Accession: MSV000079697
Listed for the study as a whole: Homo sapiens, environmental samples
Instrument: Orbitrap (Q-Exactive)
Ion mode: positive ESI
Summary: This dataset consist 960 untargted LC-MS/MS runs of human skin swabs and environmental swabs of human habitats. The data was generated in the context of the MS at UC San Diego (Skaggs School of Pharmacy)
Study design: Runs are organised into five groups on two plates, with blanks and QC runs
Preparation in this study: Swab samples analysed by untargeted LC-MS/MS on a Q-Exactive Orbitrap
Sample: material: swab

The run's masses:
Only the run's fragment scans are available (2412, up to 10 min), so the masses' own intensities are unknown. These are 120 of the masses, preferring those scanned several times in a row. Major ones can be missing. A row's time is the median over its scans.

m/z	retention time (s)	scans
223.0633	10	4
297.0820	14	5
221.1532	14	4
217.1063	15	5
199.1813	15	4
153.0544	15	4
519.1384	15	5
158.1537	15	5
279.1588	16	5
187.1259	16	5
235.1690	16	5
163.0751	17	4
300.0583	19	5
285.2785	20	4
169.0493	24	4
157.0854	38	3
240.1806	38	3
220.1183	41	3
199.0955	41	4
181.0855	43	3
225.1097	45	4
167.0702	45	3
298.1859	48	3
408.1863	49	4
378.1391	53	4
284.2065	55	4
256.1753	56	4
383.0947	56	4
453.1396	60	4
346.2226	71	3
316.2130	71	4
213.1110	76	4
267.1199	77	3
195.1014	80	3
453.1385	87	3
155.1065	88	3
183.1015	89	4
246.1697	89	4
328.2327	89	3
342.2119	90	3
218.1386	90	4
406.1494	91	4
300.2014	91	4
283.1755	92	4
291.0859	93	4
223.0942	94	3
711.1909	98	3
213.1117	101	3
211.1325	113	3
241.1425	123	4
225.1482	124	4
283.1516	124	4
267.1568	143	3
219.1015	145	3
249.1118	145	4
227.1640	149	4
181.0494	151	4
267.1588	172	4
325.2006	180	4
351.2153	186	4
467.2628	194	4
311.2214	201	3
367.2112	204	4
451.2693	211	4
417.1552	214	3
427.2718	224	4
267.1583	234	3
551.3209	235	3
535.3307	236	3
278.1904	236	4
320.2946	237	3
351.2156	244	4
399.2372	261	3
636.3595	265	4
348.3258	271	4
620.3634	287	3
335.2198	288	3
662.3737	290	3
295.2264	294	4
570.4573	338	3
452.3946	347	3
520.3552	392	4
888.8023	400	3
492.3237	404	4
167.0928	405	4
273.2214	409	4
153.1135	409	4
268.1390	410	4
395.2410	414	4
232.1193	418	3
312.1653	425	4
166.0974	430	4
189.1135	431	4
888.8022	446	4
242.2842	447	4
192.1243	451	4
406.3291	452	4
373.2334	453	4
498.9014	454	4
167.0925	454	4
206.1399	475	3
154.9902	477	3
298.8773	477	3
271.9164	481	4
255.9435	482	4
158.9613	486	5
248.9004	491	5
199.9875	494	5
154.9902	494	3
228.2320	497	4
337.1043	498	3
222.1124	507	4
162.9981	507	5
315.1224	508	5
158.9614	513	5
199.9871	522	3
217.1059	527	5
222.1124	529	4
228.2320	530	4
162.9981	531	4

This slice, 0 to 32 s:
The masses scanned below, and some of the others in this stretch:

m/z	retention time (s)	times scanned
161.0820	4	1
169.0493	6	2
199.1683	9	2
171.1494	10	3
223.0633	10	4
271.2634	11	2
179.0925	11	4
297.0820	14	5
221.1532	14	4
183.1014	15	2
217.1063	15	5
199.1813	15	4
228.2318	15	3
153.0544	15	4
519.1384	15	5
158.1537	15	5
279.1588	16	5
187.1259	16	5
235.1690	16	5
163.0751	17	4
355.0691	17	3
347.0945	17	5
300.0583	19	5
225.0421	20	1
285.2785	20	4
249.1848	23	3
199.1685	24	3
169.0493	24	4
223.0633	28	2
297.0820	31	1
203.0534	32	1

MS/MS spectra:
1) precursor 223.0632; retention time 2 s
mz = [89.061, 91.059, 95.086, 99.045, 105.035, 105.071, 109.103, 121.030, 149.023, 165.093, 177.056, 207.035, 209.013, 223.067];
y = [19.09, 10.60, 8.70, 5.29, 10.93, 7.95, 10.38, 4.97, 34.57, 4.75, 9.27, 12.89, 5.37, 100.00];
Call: Not annotated.

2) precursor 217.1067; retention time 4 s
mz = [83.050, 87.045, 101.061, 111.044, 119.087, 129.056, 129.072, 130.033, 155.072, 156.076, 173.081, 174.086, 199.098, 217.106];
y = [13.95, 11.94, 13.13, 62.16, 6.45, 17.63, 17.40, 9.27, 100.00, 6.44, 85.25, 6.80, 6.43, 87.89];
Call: Tentative composition C9H14N4NaO+. This spectrum alone may not be enough to confirm it.

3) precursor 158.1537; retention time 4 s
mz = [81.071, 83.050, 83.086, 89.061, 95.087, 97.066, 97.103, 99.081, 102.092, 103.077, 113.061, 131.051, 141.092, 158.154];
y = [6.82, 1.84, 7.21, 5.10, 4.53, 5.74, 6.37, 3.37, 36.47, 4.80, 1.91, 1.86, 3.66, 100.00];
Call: Ion C9H20NO+, likely [M+H]+ of C9H19NO; structure open.
Peak assignments: m/z 81.071 C6H9+ | m/z 83.050 C5H7O+ | m/z 83.086 C6H11+ (C3H9NO lost) | m/z 99.081 C6H11O+ (C3H9N lost) | m/z 102.092 C5H12NO+ (C4H8 lost) | m/z 158.154 precursor

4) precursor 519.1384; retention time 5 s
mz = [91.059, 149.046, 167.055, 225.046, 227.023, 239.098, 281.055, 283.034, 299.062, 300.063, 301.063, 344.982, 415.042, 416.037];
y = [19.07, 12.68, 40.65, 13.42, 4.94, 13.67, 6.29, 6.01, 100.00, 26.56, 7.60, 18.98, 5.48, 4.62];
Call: Likely siloxane background ion.

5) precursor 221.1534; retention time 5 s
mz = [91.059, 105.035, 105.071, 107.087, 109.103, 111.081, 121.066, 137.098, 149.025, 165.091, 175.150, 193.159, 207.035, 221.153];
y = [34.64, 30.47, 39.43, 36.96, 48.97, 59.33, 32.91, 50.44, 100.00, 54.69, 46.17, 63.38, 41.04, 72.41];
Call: Tentative composition C14H21O2+.

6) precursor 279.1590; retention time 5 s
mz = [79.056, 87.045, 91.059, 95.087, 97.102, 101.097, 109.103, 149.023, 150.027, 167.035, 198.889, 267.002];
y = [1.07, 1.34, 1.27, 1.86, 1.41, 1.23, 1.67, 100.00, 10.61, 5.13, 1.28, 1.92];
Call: Tentatively Dibutyl phthalate, CCCCOC(=O)c1ccccc1C(=O)OCCCC or a related isomer (C16H22O4, [M+H]+). This scan alone may not settle the call.
Peak assignments: m/z 149.023 C8H5O3+

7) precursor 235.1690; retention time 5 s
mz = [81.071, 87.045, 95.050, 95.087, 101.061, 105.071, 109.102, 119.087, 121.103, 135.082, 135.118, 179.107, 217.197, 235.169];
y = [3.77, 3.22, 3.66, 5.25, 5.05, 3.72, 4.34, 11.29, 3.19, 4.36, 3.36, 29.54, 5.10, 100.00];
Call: Ion formula C15H23O2+; adduct and structure open. This scan alone may not settle the call.

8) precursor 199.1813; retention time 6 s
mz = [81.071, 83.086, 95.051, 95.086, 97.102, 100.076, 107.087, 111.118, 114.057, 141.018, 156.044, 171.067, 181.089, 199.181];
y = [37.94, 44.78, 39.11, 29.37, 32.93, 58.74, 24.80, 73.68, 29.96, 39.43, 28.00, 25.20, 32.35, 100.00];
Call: Tentative composition C11H23N2O+. Another ion of the same compound would help confirm this.

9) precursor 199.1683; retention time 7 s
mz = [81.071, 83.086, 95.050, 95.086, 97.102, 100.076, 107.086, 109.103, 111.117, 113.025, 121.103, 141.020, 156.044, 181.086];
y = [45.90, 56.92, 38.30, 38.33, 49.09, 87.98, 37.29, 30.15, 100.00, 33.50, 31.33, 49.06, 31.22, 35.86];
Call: Ion formula C12H23O2+; adduct and structure open.

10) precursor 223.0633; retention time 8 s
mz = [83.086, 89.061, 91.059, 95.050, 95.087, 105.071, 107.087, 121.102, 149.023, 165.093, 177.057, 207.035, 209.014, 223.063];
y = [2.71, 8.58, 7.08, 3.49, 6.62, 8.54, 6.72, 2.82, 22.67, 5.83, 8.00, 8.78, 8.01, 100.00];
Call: Precursor loses CH2O2 to 177.057.

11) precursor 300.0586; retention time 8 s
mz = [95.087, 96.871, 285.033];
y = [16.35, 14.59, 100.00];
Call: Likely siloxane background ion. This scan alone may not settle the call.

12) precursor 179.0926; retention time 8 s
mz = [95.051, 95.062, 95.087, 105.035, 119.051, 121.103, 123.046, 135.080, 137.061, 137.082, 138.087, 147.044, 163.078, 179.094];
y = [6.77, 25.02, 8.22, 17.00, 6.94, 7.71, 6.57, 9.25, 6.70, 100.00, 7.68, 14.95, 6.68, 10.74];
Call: Tentative composition C8H11N4O+. This scan alone may not settle the call.
Peak assignments: m/z 137.082 C6H9N4+ (C2H2O lost) | m/z 179.094 precursor

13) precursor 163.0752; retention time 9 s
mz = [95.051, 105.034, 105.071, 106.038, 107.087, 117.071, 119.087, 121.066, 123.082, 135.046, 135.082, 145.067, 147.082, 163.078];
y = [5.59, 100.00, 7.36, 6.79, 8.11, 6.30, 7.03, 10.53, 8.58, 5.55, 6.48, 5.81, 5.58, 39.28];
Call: Ion C10H11O2+, likely [M+H]+ of C10H10O2; structure open. This scan alone may not settle the call.
Peak assignments: m/z 105.034 C7H5O+ (C3H6O lost)
Chance of each structure for C10H10O2 [M+H]+: Allyl benzoate, C=CCOC(=O)c1ccccc1 (30%) | Benzoylacetone, CC(=O)CC(=O)c1ccccc1 (21%) | cyclopropyl benzoate, O=C(OC1CC1)c1ccccc1 (12%) | other (37%)

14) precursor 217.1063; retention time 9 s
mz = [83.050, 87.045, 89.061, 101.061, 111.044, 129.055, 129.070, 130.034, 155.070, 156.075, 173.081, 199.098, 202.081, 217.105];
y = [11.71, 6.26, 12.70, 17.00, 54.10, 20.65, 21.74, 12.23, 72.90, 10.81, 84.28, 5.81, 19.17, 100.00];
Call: Tentative formulas, best first: C10H17O5+, score 0.87. Top candidate: [M+H]+ of C10H16O5. Under C10H17O5+: assigned ions: 173.081 C8H13O4+, 155.070 C8H11O3+, 129.055 C6H9O3+, 111.044 C6H7O2+.

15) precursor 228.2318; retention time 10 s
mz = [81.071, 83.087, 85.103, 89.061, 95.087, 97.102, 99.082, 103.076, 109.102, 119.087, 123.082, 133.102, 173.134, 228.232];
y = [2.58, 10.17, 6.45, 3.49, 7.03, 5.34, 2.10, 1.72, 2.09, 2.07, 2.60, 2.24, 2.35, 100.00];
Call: Tentative composition C14H30NO+.

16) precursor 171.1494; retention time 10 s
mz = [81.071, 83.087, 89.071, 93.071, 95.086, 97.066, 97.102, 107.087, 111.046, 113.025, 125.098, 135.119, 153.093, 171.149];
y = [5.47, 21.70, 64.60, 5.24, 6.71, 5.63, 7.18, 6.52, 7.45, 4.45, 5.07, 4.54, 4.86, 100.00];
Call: Ion C9H19N2O+, likely [M+H]+ of C9H18N2O; structure open.
Peak assignments: m/z 89.071 C3H9N2O+ (C6H10 lost) | m/z 95.086 C7H11+ (C2H8N2O lost) | m/z 97.102 C7H13+ (C2H6N2O lost) | m/z 171.149 precursor
Chance of each structure for C9H18N2O [M+H]+: 3-Cyclohexyl-1,1-dimethylurea, CN(C)C(=O)NC1CCCCC1 (24%) | 1-Cyclohexyl-3-ethylurea, CCNC(=O)NC1CCCCC1 (5%) | other (71%)

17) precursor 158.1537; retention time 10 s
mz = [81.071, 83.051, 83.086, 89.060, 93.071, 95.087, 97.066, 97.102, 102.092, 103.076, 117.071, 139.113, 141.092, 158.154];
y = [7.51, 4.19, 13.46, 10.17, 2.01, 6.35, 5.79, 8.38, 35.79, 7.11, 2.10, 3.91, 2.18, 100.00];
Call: Ion C9H20NO+, likely [M+H]+ of C9H19NO; structure open.
Peak assignments: m/z 83.086 C6H11+ (C3H9NO lost) | m/z 97.102 C7H13+ (C2H7NO lost) | m/z 102.092 C5H12NO+ (C4H8 lost) | m/z 158.154 precursor

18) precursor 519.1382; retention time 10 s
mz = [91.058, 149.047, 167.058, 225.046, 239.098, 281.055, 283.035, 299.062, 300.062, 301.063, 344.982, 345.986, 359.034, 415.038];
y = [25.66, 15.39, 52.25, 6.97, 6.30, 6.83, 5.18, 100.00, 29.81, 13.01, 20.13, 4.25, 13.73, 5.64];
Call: Likely siloxane background ion.

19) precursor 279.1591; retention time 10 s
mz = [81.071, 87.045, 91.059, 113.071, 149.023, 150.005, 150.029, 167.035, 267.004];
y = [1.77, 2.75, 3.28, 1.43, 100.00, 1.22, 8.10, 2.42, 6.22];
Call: Tentatively Dibutyl phthalate, CCCCOC(=O)c1ccccc1C(=O)OCCCC or a related isomer (C16H22O4, [M+H]+). Likely class: Benzene and substituted derivatives.
Peak assignments: m/z 149.023 C8H5O3+

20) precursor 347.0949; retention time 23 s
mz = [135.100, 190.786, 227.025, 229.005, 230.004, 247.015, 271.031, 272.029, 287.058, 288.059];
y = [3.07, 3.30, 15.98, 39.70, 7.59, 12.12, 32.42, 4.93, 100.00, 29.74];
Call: Tentative formulas, best first: C18H17ClFN2O2+, score 0.16.

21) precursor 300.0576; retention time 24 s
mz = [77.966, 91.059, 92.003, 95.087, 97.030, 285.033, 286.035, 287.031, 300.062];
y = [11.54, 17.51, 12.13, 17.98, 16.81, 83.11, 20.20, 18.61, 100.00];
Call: Likely siloxane background ion. This scan alone may not settle the call.

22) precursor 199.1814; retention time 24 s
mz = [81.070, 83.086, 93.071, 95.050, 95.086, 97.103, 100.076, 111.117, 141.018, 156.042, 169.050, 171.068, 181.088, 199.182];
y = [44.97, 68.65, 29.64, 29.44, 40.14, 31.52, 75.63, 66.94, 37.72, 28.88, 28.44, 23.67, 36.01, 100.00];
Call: Tentative composition C11H23N2O+. Another ion of the same compound would help confirm this.

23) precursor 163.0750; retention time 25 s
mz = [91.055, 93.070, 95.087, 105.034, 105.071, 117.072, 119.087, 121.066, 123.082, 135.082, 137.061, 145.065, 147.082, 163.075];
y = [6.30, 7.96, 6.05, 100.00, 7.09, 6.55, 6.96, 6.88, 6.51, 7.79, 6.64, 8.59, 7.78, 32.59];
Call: Ion C10H11O2+, likely [M+H]+ of C10H10O2; structure open. This scan alone may not settle the call.
Peak assignments: m/z 93.070 C7H9+ (C3H2O2 lost) | m/z 105.034 C7H5O+ (C3H6O lost) | m/z 145.065 C10H9O+ (H2O lost) | m/z 163.075 precursor
Chance of each structure for C10H10O2 [M+H]+: Allyl benzoate, C=CCOC(=O)c1ccccc1 (30%) | Benzoylacetone, CC(=O)CC(=O)c1ccccc1 (19%) | cyclopropyl benzoate, O=C(OC1CC1)c1ccccc1 (11%) | other (40%)

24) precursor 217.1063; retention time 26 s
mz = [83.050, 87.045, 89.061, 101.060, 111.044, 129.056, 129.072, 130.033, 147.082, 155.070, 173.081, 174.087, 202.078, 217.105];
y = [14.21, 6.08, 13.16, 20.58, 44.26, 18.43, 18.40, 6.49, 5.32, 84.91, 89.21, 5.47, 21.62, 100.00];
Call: Tentative formulas, best first: C10H17O5+, score 0.70. Top candidate: [M+H]+ of C10H16O5. Under C10H17O5+: fragment formulas: 173.081 C8H13O4+, 155.070 C8H11O3+, 111.044 C6H7O2+, 101.060 C5H9O2+, 87.045 C4H7O2+.

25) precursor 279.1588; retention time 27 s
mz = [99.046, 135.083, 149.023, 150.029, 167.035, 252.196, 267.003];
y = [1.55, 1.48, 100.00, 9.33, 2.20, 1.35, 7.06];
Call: Tentatively Dibutyl phthalate, CCCCOC(=O)c1ccccc1C(=O)OCCCC or a related isomer (C16H22O4, [M+H]+). This scan alone may not settle the call.
Peak assignments: m/z 149.023 C8H5O3+

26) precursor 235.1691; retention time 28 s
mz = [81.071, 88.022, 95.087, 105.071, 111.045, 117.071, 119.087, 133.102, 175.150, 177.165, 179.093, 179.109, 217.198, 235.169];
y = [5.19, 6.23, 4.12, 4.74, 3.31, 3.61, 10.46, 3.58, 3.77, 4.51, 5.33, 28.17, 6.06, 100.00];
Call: Ion formula C15H23O2+; adduct and structure open. This scan alone may not settle the call.

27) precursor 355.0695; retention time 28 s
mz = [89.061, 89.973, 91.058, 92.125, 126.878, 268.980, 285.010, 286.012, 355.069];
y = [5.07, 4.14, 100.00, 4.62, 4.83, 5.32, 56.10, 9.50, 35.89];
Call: Likely siloxane background ion.

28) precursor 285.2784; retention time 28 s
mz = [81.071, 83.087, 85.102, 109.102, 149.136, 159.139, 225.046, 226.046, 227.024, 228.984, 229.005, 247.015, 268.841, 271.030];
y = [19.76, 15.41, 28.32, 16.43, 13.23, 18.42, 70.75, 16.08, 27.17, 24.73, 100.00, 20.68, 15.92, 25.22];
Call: Tentative composition C18H37O2+. Much of the strong signal is not assigned to this ion.

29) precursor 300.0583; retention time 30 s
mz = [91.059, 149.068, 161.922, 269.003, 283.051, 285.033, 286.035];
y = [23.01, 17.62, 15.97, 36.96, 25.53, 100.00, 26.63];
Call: Likely siloxane background ion. This scan alone may not settle the call.

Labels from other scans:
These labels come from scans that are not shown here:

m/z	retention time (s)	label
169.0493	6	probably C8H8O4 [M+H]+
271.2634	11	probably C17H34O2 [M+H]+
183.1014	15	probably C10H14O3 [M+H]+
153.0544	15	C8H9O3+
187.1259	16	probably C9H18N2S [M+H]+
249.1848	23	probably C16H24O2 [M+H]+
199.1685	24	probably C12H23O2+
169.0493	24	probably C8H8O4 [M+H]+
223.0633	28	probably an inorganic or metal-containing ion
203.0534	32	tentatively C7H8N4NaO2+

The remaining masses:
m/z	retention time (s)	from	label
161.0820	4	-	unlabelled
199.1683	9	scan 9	probably C12H23O2+
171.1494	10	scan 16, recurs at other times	probably C9H18N2O [M+H]+ (perhaps background, or a peak's tail)
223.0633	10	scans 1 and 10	unlabelled
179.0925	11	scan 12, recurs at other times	tentatively C8H11N4O+ (perhaps background, or a peak's tail)
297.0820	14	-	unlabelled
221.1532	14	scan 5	tentatively C14H21O2+
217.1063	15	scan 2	tentatively C9H14N4NaO+
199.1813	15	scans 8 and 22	tentatively C11H23N2O+
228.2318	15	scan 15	tentatively C14H30NO+
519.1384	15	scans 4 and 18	probably a siloxane background ion
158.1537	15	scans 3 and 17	probably C9H19NO [M+H]+
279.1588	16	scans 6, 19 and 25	tentatively Dibutyl phthalate or an isomer, C16H22O4 [M+H]+, usually a lab contaminant
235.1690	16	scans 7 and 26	probably C15H23O2+
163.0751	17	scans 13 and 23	probably C10H10O2 [M+H]+
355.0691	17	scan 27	probably a siloxane background ion
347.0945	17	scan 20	unlabelled
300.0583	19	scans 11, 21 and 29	probably a siloxane background ion
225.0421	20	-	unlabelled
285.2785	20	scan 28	tentatively C18H37O2+ (the spectrum may be mixed)
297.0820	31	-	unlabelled